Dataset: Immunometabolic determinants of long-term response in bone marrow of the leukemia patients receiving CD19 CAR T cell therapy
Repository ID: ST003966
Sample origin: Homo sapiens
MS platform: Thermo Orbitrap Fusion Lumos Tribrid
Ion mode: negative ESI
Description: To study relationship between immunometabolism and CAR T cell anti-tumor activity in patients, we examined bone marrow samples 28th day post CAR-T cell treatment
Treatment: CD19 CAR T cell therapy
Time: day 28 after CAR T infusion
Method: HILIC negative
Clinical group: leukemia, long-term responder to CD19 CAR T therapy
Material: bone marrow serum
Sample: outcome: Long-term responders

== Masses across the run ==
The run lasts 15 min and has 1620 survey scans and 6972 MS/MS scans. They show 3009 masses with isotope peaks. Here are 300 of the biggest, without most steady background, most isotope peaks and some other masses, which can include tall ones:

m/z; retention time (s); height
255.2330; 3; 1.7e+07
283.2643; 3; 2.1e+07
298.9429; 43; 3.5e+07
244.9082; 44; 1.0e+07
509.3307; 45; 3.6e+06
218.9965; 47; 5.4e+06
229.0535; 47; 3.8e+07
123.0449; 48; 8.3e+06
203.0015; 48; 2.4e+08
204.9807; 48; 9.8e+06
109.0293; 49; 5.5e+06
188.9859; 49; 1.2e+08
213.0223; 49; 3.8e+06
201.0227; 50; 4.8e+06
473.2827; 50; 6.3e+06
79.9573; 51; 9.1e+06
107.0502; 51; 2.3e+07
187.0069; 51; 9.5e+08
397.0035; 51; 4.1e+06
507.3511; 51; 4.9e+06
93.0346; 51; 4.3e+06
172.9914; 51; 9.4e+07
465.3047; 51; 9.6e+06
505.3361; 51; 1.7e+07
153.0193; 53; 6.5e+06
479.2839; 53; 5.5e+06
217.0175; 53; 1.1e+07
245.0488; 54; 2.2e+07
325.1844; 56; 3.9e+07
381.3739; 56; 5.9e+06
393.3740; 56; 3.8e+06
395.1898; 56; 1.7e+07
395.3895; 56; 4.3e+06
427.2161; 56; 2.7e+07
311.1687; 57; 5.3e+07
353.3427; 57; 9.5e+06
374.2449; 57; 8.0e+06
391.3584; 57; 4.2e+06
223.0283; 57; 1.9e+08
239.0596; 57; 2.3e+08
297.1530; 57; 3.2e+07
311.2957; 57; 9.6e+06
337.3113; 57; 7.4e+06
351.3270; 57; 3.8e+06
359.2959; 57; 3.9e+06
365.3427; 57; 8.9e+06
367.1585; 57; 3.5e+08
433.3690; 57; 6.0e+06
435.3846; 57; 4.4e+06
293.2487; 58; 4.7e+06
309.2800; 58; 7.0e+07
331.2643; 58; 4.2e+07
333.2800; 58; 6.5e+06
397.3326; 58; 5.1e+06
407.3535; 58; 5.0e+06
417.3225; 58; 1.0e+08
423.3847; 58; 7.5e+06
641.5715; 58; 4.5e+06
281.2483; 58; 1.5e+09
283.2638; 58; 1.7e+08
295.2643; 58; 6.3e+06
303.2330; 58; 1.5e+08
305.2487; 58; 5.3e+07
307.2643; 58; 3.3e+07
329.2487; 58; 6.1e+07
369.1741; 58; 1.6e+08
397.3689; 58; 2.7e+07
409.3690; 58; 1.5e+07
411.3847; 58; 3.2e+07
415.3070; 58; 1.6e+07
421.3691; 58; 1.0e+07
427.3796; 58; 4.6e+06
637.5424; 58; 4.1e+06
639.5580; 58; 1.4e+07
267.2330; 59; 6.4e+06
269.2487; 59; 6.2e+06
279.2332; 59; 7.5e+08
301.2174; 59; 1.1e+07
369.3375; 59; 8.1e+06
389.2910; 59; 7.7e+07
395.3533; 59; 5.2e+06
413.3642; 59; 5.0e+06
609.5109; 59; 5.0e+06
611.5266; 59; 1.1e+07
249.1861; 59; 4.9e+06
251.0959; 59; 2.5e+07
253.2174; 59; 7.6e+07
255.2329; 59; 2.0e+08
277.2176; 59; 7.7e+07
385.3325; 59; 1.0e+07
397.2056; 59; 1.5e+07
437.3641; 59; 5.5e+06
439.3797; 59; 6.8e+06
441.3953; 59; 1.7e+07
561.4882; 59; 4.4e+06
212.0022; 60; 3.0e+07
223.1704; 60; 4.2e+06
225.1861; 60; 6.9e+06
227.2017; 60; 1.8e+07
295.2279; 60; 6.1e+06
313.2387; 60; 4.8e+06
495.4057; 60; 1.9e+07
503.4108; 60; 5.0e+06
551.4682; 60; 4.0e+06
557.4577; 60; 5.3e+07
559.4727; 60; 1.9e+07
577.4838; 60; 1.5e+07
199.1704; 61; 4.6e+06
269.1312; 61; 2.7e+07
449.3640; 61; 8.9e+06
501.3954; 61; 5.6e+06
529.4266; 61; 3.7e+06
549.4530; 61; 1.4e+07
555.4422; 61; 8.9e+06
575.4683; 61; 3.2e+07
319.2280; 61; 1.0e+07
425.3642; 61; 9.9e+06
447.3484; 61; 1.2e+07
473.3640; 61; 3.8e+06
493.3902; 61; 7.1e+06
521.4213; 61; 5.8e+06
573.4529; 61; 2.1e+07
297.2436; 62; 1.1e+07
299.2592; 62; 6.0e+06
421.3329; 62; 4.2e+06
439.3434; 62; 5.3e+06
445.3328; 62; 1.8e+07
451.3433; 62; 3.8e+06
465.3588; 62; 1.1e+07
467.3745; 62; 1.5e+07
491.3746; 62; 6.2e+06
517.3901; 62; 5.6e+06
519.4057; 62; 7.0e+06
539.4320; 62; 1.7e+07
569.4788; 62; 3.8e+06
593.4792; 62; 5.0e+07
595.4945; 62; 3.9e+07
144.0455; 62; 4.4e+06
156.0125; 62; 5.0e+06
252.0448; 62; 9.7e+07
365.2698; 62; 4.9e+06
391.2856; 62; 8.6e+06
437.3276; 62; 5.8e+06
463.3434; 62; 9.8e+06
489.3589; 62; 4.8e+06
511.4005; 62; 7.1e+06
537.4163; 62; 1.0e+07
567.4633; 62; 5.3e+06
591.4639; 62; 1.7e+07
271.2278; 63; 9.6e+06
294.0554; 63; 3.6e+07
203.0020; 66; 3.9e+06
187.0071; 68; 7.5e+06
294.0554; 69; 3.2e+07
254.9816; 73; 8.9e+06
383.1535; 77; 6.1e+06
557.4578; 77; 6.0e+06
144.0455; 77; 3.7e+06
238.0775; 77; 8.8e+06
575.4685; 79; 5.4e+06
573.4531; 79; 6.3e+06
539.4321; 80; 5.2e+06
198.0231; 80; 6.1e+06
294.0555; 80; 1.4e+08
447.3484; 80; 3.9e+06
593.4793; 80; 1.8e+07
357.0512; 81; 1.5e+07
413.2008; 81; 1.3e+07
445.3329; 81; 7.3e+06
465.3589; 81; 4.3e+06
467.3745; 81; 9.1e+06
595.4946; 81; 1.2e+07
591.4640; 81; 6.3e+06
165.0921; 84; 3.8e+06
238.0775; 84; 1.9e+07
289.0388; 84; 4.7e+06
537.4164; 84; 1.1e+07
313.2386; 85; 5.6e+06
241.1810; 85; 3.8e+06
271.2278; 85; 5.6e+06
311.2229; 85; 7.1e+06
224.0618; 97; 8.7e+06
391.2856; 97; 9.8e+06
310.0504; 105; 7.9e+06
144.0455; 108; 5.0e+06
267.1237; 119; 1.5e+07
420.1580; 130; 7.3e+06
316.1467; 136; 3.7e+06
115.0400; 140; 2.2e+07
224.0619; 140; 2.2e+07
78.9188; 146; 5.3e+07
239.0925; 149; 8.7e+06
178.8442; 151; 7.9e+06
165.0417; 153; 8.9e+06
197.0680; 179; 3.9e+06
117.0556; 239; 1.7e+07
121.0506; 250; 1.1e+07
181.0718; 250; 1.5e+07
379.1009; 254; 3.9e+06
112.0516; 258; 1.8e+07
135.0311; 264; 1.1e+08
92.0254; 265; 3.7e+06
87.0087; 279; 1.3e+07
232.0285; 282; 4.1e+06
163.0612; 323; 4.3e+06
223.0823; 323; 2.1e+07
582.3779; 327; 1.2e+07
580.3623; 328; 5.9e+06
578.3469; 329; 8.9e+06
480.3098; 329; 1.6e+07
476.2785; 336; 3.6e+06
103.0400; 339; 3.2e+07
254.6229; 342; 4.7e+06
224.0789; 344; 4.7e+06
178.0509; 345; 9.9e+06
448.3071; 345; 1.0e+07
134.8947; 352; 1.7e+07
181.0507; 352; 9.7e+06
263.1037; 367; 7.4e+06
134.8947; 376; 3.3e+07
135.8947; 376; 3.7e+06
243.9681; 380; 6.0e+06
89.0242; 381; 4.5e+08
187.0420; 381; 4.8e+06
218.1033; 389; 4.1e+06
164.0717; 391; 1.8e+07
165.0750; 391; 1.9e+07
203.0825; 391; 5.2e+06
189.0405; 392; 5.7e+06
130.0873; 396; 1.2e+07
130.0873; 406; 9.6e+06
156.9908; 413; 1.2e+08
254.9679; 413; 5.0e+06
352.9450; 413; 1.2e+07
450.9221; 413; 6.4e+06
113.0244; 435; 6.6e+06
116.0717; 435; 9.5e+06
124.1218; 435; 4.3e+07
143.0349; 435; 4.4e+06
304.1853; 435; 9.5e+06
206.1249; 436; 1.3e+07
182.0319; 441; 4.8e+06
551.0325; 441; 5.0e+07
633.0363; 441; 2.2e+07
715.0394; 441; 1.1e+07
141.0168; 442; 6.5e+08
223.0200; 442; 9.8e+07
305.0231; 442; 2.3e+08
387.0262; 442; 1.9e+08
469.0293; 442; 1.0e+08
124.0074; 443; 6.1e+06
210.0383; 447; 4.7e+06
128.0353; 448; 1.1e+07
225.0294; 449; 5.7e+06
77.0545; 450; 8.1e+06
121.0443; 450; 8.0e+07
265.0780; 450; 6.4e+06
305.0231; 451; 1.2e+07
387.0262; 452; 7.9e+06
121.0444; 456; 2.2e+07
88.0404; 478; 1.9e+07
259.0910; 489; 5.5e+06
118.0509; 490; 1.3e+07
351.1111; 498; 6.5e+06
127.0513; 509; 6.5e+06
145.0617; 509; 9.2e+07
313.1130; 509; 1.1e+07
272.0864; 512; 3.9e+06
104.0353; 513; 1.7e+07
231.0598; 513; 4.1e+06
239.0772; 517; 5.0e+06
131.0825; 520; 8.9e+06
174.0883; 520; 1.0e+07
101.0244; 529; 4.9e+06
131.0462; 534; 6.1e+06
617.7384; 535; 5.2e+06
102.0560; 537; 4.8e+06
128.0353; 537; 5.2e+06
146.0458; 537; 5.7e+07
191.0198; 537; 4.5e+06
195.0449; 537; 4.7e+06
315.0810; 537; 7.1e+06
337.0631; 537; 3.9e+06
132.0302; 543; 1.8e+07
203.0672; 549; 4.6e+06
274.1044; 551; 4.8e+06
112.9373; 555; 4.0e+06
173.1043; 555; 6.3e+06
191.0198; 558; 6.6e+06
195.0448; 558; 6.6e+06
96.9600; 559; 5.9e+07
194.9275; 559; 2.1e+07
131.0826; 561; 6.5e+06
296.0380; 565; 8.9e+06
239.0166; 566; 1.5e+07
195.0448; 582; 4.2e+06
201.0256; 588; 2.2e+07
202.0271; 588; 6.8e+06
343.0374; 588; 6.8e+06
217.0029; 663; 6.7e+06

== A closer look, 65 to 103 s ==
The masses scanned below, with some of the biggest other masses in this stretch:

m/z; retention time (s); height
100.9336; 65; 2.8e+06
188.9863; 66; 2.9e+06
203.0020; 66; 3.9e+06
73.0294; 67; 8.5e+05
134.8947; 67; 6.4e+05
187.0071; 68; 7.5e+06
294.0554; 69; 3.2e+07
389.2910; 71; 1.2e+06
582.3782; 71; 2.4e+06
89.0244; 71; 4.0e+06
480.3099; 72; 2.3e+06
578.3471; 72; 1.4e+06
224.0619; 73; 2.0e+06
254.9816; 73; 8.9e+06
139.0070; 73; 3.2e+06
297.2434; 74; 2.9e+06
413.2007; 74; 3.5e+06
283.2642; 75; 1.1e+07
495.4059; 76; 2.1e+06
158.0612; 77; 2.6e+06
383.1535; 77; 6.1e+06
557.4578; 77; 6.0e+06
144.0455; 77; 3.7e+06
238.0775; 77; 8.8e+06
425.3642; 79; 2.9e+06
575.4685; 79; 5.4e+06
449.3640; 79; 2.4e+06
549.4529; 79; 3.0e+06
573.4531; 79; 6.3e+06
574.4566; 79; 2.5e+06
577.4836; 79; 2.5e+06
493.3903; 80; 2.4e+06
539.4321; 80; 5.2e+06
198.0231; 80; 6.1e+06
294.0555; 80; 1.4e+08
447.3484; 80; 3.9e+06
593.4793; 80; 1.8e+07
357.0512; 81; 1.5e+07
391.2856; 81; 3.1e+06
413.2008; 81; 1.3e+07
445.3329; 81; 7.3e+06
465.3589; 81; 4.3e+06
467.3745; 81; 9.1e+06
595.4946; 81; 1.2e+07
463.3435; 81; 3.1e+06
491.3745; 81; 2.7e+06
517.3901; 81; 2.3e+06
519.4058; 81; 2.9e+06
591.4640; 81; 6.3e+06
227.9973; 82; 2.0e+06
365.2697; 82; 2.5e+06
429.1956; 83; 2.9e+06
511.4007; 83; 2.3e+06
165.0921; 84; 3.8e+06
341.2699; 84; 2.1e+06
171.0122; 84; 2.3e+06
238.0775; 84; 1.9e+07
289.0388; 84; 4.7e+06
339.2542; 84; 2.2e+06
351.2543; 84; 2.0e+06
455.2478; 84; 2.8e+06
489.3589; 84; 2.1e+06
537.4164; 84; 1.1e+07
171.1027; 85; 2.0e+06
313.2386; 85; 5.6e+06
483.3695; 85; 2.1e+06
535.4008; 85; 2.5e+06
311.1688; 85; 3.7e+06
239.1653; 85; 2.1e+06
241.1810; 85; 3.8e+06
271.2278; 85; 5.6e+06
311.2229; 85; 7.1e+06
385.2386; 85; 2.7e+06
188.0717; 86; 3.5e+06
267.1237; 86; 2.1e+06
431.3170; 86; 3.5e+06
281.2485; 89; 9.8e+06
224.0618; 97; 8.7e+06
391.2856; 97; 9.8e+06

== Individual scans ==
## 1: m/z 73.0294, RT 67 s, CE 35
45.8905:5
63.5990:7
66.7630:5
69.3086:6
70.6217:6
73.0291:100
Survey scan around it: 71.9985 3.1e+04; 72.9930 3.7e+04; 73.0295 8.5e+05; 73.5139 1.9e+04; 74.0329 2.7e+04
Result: Tentative composition C3H5O2-. May be an in-source fragment.

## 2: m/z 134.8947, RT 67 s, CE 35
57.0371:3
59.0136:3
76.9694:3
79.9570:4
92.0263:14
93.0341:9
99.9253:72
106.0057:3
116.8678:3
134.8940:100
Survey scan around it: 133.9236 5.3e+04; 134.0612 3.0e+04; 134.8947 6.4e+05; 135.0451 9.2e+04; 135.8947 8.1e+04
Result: Likely inorganic or metal-containing ion. A better scan would help confirm this.

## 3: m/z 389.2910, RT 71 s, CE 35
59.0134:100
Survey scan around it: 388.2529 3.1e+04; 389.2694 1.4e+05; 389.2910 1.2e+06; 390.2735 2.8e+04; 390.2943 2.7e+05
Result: Ion formula C21H41O6-; adduct and structure open. A better scan would help confirm this.
Annotated peaks: 59.0134: C2H3O2-

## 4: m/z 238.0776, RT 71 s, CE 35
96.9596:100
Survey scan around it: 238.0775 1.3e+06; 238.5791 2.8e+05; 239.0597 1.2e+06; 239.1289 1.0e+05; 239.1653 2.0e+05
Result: Likely multiply charged ion. This ion alone may not settle the call.

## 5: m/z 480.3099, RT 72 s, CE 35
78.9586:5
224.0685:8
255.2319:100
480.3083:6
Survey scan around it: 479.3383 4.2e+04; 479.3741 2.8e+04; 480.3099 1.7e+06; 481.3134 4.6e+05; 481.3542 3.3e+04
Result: Likely formula C23H48NO7P ([M-H]-, ion C23H47NO7P-). Likely class: Glycerophospholipids.
Annotated peaks: 78.9586: O3P- | 224.0685: C7H15NO5P- | 255.2319: C16H31O2- | 480.3083: C23H47NO7P- (precursor)

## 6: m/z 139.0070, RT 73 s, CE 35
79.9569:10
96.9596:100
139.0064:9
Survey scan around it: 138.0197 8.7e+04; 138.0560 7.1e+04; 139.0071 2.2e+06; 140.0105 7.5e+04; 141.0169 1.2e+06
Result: Likely formula C3H8O4S ([M-H]-, ion C3H7O4S-). Likely class: Organic sulfuric acids and derivatives.
Annotated peaks: 96.9596: HO4S- | 139.0064: C3H7O4S- (precursor)
Chance of each structure for C3H8O4S [M-H]-: 3-hydroxypropane-1-sulfonic acid, O=S(=O)(O)CCCO 0.41 | propyl hydrogen sulfate, CCCOS(=O)(=O)O 0.16 | propan-2-yl hydrogen sulfate, CC(C)OS(=O)(=O)O 0.15 | something else 0.28

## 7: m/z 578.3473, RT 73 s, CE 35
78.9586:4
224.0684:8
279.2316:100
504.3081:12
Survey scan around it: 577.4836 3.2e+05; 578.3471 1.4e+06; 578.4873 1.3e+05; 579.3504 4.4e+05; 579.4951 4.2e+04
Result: Likely the lipid LPC 18:2 (C26H50NO7P, [M+CH3COO]-).
Annotated peaks: 224.0684: C7H15NO5P- | 279.2316: C18H31O2- | 504.3081: C25H47NO7P-

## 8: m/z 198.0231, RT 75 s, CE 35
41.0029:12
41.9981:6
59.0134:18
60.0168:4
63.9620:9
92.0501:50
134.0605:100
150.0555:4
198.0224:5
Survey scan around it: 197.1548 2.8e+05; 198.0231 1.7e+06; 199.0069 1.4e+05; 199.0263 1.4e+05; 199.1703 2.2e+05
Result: Ion formula C8H8NO3S-; adduct and structure open. Likely class: Benzene and substituted derivatives.
Annotated peaks: 41.0029: C2HO- | 41.9981: CNO- | 59.0134: C2H3O2- | 92.0501: C6H6N- | 134.0605: C8H8NO- | 150.0555: C8H8NO2- | 198.0224: C8H8NO3S- (precursor)

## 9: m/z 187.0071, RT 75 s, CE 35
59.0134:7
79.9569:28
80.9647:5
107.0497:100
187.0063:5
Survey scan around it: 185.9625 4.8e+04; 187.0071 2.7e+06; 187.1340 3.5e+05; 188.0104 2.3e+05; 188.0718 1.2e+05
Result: Likely formula C7H8O4S ([M-H]-, ion C7H7O4S-). Likely class: Organic sulfuric acids and derivatives.
Annotated peaks: 59.0134: C2H3O2- | 80.9647: HO3S- | 107.0497: C7H7O- | 187.0063: C7H7O4S- (precursor)
Chance of each structure for C7H8O4S [M-H]-: p-Cresol sulfate, Cc1ccc(OS(=O)(=O)O)cc1 0.47 | o-cresol sulfate, Cc1ccccc1OS(=O)(=O)O 0.05 | something else 0.48

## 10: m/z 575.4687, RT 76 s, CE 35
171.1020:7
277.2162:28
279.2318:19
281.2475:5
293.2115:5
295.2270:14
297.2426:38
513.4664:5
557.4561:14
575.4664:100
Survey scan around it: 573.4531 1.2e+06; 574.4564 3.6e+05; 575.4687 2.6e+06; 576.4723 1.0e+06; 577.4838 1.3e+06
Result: Ion formula C36H63O5-; adduct and structure open. Likely class: Fatty Acyls.
Annotated peaks: 171.1020: C9H15O3- | 277.2162: C18H29O2- | 279.2318: C18H31O2- | 281.2475: C18H33O2- | 293.2115: C18H29O3- | 295.2270: C18H31O3- | 297.2426: C18H33O3- | 513.4664: C35H61O2- | 557.4561: C36H61O4- | 575.4664: C36H63O5- (precursor)

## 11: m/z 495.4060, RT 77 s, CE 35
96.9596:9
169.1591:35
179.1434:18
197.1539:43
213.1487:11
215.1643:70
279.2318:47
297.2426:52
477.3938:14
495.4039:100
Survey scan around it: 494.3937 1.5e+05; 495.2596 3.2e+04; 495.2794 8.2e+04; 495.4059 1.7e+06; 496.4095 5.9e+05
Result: Ion formula C30H55O5-; adduct and structure open.
Annotated peaks: 169.1591: C11H21O- | 179.1434: C12H19O- | 197.1539: C12H21O2- | 213.1487: C12H21O3- | 215.1643: C12H23O3- | 279.2318: C18H31O2- | 297.2426: C18H33O3- | 477.3938: C30H53O4- | 495.4039: C30H55O5- (precursor)

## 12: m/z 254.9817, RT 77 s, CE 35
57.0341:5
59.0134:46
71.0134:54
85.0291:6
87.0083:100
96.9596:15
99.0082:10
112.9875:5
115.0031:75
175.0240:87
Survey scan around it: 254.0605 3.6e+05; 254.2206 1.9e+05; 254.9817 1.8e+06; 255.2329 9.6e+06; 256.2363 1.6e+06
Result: Likely formula C6H8O9S ([M-H]-, ion C6H7O9S-).
Annotated peaks: 57.0341: C3H5O- | 59.0134: C2H3O2- | 71.0134: C3H3O2- | 85.0291: C4H5O2- | 87.0083: C3H3O3- | 96.9596: HO4S- | 99.0082: C4H3O3- | 112.9875: C4HO4- | 115.0031: C4H3O4- | 175.0240: C6H7O6-
Chance of each structure for C6H8O9S [M-H]-: ascorbic acid 2-sulfate, O=C1OC(C(O)CO)C(O)=C1OS(=O)(=O)O 0.43 | Ascorbic acid 3-sulfate, O=C1OC(C(O)CO)C(OS(=O)(=O)O)=C1O 0.20 | something else 0.37

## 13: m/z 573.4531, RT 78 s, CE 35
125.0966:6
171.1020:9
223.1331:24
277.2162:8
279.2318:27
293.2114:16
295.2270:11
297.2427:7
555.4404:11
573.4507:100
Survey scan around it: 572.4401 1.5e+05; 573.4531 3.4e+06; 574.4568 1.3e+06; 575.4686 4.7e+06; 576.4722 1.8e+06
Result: Ion formula C36H61O5-; adduct and structure open.
Annotated peaks: 125.0966: C8H13O- | 171.1020: C9H15O3- | 223.1331: C13H19O3- | 277.2162: C18H29O2- | 279.2318: C18H31O2- | 293.2114: C18H29O3- | 295.2270: C18H31O3- | 297.2427: C18H33O3- | 555.4404: C36H59O4- | 573.4507: C36H61O5- (precursor)

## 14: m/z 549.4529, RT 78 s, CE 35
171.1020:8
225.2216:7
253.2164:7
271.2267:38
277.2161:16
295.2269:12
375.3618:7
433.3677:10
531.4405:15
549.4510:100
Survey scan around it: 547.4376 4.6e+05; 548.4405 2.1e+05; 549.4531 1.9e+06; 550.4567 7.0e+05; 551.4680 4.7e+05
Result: Likely formula C34H62O5 ([M-H]-, ion C34H61O5-).
Annotated peaks: 171.1020: C9H15O3- | 225.2216: C15H29O- | 253.2164: C16H29O2- | 271.2267: C16H31O3- | 277.2161: C18H29O2- | 295.2269: C18H31O3- | 375.3618: C26H47O- | 433.3677: C28H49O3- | 531.4405: C34H59O4- | 549.4510: C34H61O5- (precursor)

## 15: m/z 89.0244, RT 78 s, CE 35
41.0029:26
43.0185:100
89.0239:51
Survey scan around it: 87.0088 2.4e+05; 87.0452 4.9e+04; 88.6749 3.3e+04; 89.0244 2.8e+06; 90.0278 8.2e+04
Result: Ion formula C3H5O3-; adduct and structure open.
Annotated peaks: 41.0029: C2HO- | 43.0185: C2H3O- | 89.0239: C3H5O3- (precursor)

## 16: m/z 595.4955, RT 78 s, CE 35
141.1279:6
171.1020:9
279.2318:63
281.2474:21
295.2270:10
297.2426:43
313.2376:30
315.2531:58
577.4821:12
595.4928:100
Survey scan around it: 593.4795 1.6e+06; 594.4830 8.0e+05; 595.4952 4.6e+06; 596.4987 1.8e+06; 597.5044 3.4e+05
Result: Ion formula C36H67O6-; adduct and structure open. Likely class: Fatty Acyls.
Annotated peaks: 141.1279: C9H17O- | 171.1020: C9H15O3- | 279.2318: C18H31O2- | 281.2474: C18H33O2- | 295.2270: C18H31O3- | 297.2426: C18H33O3- | 313.2376: C18H33O4- | 315.2531: C18H35O4- | 577.4821: C36H65O5- | 595.4928: C36H67O6- (precursor)

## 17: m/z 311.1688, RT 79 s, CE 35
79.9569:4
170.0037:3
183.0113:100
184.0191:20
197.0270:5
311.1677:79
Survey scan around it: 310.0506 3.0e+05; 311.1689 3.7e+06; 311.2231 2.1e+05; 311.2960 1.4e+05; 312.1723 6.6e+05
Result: Likely formula C17H28O3S ([M-H]-, ion C17H27O3S-). Likely class: Benzene and substituted derivatives.
Annotated peaks: 183.0113: C8H7O3S- | 184.0191: C8H8O3S-• | 197.0270: C9H9O3S- | 311.1677: C17H27O3S- (precursor)
Chance of each structure for C17H28O3S [M-H]-: 4-undecan-3-ylbenzenesulfonic acid, CCCCCCCCC(CC)c1ccc(S(=O)(=O)O)cc1 0.13 | 4-undecan-6-ylbenzenesulfonic acid, CCCCCC(CCCCC)c1ccc(S(=O)(=O)O)cc1 0.11 | C11-LAS, CCCCCCC(CCCC)c1ccc(S(=O)(=O)O)cc1 0.07 | 4-undecan-2-ylbenzenesulfonic acid, CCCCCCCCCC(C)c1ccc(S(=O)(=O)O)cc1 0.07 | something else 0.62

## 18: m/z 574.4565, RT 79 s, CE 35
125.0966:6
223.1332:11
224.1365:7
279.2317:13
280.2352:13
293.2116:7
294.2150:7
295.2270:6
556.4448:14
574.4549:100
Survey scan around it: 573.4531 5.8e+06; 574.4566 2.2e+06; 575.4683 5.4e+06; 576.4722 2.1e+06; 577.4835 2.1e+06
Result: Ion formula C36H61O5-; adduct and structure open. The selected precursor is its M+1 isotope peak.

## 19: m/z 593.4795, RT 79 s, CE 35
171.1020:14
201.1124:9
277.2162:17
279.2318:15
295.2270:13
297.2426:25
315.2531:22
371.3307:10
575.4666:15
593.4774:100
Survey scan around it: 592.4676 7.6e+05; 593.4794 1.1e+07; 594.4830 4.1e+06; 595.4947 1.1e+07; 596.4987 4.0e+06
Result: Likely formula C36H66O6 ([M-H]-, ion C36H65O6-). Likely class: Fatty Acyls.
Annotated peaks: 171.1020: C9H15O3- | 201.1124: C10H17O4- | 277.2162: C18H29O2- | 279.2318: C18H31O2- | 295.2270: C18H31O3- | 297.2426: C18H33O3- | 315.2531: C18H35O4- | 371.3307: C26H43O- | 575.4666: C36H63O5- | 593.4774: C36H65O6- (precursor)

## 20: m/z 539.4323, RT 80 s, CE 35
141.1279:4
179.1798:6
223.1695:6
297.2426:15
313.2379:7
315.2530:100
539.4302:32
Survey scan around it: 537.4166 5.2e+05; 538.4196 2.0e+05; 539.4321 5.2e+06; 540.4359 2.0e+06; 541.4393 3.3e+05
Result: Ion formula C32H59O6-; adduct and structure open. Likely class: Fatty Acyls.
Annotated peaks: 179.1798: C13H23- | 223.1695: C14H23O2- | 297.2426: C18H33O3- | 313.2379: C18H33O4- | 315.2530: C18H35O4- | 539.4302: C32H59O6- (precursor)

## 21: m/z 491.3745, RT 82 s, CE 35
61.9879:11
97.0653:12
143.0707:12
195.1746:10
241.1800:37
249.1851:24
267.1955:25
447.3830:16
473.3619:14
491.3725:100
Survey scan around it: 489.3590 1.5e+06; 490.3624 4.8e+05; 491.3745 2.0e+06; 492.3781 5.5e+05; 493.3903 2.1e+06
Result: Ion formula C30H51O5-; adduct and structure open.
Annotated peaks: 97.0653: C6H9O- | 143.0707: C7H11O3- | 195.1746: C13H23O- | 241.1800: C14H25O3- | 249.1851: C16H25O2- | 267.1955: C16H27O3- | 447.3830: C29H51O3- | 473.3619: C30H49O4- | 491.3725: C30H51O5- (precursor)

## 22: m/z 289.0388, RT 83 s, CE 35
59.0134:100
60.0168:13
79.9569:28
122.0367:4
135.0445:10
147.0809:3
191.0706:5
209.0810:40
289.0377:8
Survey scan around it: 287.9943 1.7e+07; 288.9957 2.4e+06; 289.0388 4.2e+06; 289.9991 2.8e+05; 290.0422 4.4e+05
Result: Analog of Dihydro-ferulic acid sulfate (COc1cc(CCC(=O)O)ccc1OS(=O)(=O)O); mass difference +14.0157, +CH2. That gives C11H14O7S ([M-H]-). The scaffold is a hypothesis.
Annotated peaks: 59.0134: C2H3O2- | 135.0445: C8H7O2- | 209.0810: C11H13O4- | 289.0377: C11H13O7S- (precursor)

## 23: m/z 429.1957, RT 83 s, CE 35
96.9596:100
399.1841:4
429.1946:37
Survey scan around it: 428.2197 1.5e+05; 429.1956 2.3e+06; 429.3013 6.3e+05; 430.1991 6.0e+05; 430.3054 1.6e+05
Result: Likely formula C21H34O7S ([M-H]-, ion C21H33O7S-). Likely class: Steroids and steroid derivatives.
Annotated peaks: 96.9596: HO4S- | 429.1946: C21H33O7S- (precursor)
Chance of each structure for C21H34O7S [M-H]-: CC12CCC(OS(=O)(=O)O)CC1CCC1C2CCC2(C)C1CCC2(O)C(=O)CO 0.35 | ptilosteroid C, C=CC1CC(O)C2C3CCC4C(O)C(O)C(OS(=O)(=O)O)CC4(C)C3CCC12C 0.07 | Ptilosteroid B, C=CC1C(O)CC2C3CCC4C(O)C(O)C(OS(=O)(=O)O)CC4(C)C3CCC12C 0.04 | something else 0.54

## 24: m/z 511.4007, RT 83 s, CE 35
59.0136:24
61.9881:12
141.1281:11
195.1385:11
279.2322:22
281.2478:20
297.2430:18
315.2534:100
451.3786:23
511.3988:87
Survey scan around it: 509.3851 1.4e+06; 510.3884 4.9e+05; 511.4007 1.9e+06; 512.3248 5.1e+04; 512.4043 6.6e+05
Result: Tentative composition C30H55O6-.
Annotated peaks: 59.0136: C2H3O2- | 141.1281: C9H17O- | 195.1385: C12H19O2- | 279.2322: C18H31O2- | 281.2478: C18H33O2- | 297.2430: C18H33O3- | 315.2534: C18H35O4- | 511.3988: C30H55O6- (precursor)

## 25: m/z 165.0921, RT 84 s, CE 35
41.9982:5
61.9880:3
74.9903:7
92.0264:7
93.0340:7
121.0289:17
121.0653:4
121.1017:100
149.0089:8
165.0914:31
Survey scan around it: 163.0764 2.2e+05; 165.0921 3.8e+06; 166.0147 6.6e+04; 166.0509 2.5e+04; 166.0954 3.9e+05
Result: Likely formula C10H14O2 ([M-H]-, ion C10H13O2-).
Annotated peaks: 93.0340: C6H5O- | 121.0289: C7H5O2- | 121.1017: C9H13- | 165.0914: C10H13O2- (precursor)

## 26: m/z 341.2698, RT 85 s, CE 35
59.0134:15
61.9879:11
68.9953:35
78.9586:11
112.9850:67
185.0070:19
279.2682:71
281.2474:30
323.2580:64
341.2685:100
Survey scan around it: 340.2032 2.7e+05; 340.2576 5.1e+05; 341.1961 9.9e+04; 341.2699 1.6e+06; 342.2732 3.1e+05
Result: Ion formula C20H37O4-; adduct and structure open. Likely class: Fatty Acyls.
Annotated peaks: 59.0134: C2H3O2- | 279.2682: C19H35O- | 281.2474: C18H33O2- | 323.2580: C20H35O3- | 341.2685: C20H37O4- (precursor)

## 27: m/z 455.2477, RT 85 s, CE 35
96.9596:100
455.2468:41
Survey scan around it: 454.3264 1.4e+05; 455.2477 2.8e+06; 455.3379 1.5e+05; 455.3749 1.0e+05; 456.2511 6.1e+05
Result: Likely SLCA - Sulfolithocholic acid, CC(CCC(=O)O)C1CCC2C3CCC4CC(OS(=O)(=O)O)CCC4(C)C3CCC12C or a close isomer (C24H40O6S, [M-H]-). Likely class: Steroids and steroid derivatives.
Annotated peaks: 96.9596: HO4S- | 455.2468: C24H39O6S- (precursor)
Chance of each structure for C24H40O6S [M-H]-: SLCA - Sulfolithocholic acid, CC(CCC(=O)O)C1CCC2C3CCC4CC(OS(=O)(=O)O)CCC4(C)C3CCC12C 0.48 | something else 0.52

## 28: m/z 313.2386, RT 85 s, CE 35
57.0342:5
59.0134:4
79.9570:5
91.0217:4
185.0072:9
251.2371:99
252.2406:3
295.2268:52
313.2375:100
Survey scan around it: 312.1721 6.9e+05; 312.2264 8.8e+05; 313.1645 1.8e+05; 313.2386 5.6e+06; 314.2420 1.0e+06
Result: Ion formula C18H33O4-; adduct and structure open. Likely class: Fatty Acyls.
Annotated peaks: 57.0342: C3H5O- | 251.2371: C17H31O- | 295.2268: C18H31O3- | 313.2375: C18H33O4- (precursor)

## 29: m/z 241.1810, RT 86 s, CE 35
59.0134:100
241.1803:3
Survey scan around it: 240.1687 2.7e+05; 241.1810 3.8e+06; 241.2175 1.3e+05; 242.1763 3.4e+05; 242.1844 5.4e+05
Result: Ion formula C14H25O3-; adduct and structure open.
Annotated peaks: 59.0134: C2H3O2- | 241.1803: C14H25O3- (precursor)

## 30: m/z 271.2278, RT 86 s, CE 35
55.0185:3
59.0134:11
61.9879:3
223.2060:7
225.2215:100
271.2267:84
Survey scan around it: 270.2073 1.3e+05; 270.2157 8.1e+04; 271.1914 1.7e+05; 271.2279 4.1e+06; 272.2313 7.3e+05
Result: Ion formula C16H31O3-; adduct and structure open. Likely class: Fatty Acyls.
Annotated peaks: 59.0134: C2H3O2- | 223.2060: C15H27O- | 225.2215: C15H29O- | 271.2267: C16H31O3- (precursor)

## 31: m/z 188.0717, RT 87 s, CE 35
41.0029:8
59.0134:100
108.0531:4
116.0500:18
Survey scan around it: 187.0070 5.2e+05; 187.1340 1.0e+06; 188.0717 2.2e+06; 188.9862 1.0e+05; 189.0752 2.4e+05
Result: Ion formula C11H10NO2-; adduct and structure open.
Annotated peaks: 41.0029: C2HO- | 59.0134: C2H3O2- | 116.0500: C8H6N-

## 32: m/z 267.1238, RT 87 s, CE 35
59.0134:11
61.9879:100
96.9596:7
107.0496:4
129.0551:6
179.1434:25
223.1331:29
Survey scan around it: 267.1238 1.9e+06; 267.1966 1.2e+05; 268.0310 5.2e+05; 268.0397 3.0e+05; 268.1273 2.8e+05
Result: Ion formula C14H19O5-; adduct and structure open. Much of the strong signal is not assigned to this ion.

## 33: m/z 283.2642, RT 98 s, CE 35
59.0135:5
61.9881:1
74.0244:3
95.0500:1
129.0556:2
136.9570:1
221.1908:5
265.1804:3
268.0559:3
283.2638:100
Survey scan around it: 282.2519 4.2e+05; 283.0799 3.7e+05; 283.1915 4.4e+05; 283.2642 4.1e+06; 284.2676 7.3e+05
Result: Ion formula C18H35O2-; adduct and structure open.

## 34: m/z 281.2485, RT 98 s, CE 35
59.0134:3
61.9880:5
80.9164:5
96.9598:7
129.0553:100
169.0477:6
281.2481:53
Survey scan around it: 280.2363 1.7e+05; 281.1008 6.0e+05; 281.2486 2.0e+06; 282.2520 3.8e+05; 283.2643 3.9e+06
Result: Tentative composition C18H33O2-. May be an in-source fragment. Much of the strong signal is not assigned to this ion.

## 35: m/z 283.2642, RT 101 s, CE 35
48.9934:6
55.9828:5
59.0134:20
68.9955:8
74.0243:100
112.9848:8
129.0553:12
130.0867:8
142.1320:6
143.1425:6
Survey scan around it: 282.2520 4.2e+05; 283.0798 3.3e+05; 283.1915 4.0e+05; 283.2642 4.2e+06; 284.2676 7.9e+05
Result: Tentative composition C18H35O2-. Much of the strong signal is not assigned to this ion.

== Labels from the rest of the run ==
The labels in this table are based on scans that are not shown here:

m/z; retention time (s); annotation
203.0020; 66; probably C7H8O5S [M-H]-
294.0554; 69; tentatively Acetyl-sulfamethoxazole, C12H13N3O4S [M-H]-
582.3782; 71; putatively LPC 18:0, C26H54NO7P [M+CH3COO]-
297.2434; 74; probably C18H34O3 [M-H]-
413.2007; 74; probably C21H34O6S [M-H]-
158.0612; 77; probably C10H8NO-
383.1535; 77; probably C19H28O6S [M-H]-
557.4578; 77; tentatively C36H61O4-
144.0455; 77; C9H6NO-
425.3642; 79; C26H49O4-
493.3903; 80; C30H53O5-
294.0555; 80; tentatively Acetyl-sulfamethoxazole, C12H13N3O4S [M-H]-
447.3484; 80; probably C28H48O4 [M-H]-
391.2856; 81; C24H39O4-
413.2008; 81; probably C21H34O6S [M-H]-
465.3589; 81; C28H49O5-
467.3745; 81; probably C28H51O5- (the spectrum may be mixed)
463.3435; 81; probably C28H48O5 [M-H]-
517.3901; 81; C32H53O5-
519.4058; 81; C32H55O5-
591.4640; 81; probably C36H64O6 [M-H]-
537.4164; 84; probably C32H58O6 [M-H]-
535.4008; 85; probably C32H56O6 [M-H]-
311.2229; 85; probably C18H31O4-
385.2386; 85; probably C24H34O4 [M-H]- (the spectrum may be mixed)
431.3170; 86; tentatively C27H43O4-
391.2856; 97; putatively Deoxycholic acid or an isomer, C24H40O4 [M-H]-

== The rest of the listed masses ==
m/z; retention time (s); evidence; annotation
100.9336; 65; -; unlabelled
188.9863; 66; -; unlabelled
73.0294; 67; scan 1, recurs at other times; tentatively C3H5O2- (perhaps background, or a peak's tail)
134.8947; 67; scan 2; probably an inorganic or metal-containing ion
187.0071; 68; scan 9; probably C7H8O4S [M-H]-
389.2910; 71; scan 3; probably C21H41O6-
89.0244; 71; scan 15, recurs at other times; C3H5O3- (perhaps background, or a peak's tail)
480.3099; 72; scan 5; probably C23H48NO7P [M-H]-
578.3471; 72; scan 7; likely LPC 18:2, C26H50NO7P [M+CH3COO]-
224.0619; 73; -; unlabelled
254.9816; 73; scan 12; probably C6H8O9S [M-H]-
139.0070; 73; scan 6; probably C3H8O4S [M-H]-
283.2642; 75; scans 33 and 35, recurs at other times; probably C18H35O2- (perhaps background, or a peak's tail)
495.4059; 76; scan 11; C30H55O5-
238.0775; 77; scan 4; probably a multiply charged ion
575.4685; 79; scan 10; C36H63O5-
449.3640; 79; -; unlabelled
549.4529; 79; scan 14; probably C34H62O5 [M-H]-
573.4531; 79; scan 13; C36H61O5-
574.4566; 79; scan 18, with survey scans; probably an isotope peak of 573.4531
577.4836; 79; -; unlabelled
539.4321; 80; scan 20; C32H59O6-
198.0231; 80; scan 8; C8H8NO3S-
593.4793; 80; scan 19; probably C36H66O6 [M-H]-
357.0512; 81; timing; probably [M+NO3]- of the molecule that gives 294.0555 (tentatively Acetyl-sulfamethoxazole)
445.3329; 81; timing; probably [M-H-H2O]- of the molecule that gives 463.3435 (C28H48O5)
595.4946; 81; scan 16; C36H67O6-
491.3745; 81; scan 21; C30H51O5-
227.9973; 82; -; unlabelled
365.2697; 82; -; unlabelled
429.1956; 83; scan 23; probably C21H34O7S [M-H]-
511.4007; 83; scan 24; tentatively C30H55O6-
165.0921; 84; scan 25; probably C10H14O2 [M-H]-
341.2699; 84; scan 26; C20H37O4-
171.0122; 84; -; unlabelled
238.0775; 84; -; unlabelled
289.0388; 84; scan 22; probably C11H14O7S [M-H]-
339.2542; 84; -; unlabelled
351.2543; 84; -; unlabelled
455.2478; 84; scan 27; likely SLCA - Sulfolithocholic acid or an isomer, C24H40O6S [M-H]-
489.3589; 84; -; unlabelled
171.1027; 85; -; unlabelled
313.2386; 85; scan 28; C18H33O4-
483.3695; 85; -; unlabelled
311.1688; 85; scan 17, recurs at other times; probably C17H28O3S [M-H]- (perhaps background, or a peak's tail)
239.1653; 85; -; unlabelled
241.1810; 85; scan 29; C14H25O3-
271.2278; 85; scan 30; C16H31O3-
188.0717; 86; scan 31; C11H10NO2-
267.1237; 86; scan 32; probably C14H19O5- (the spectrum may be mixed)
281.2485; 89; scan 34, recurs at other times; tentatively C18H33O2- (the spectrum may be mixed) (perhaps background, or a peak's tail)
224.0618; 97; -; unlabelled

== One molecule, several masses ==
- At 80 s, 2 masses probably come from one molecule, tentatively Acetyl-sulfamethoxazole (C12H13N3O4S): 294.0555 [M-H]- and 357.0512 [M+NO3]-.
- At 81 s, 2 masses probably come from one molecule, C28H48O5: 463.3435 [M-H]- and 445.3329 [M-H-H2O]-.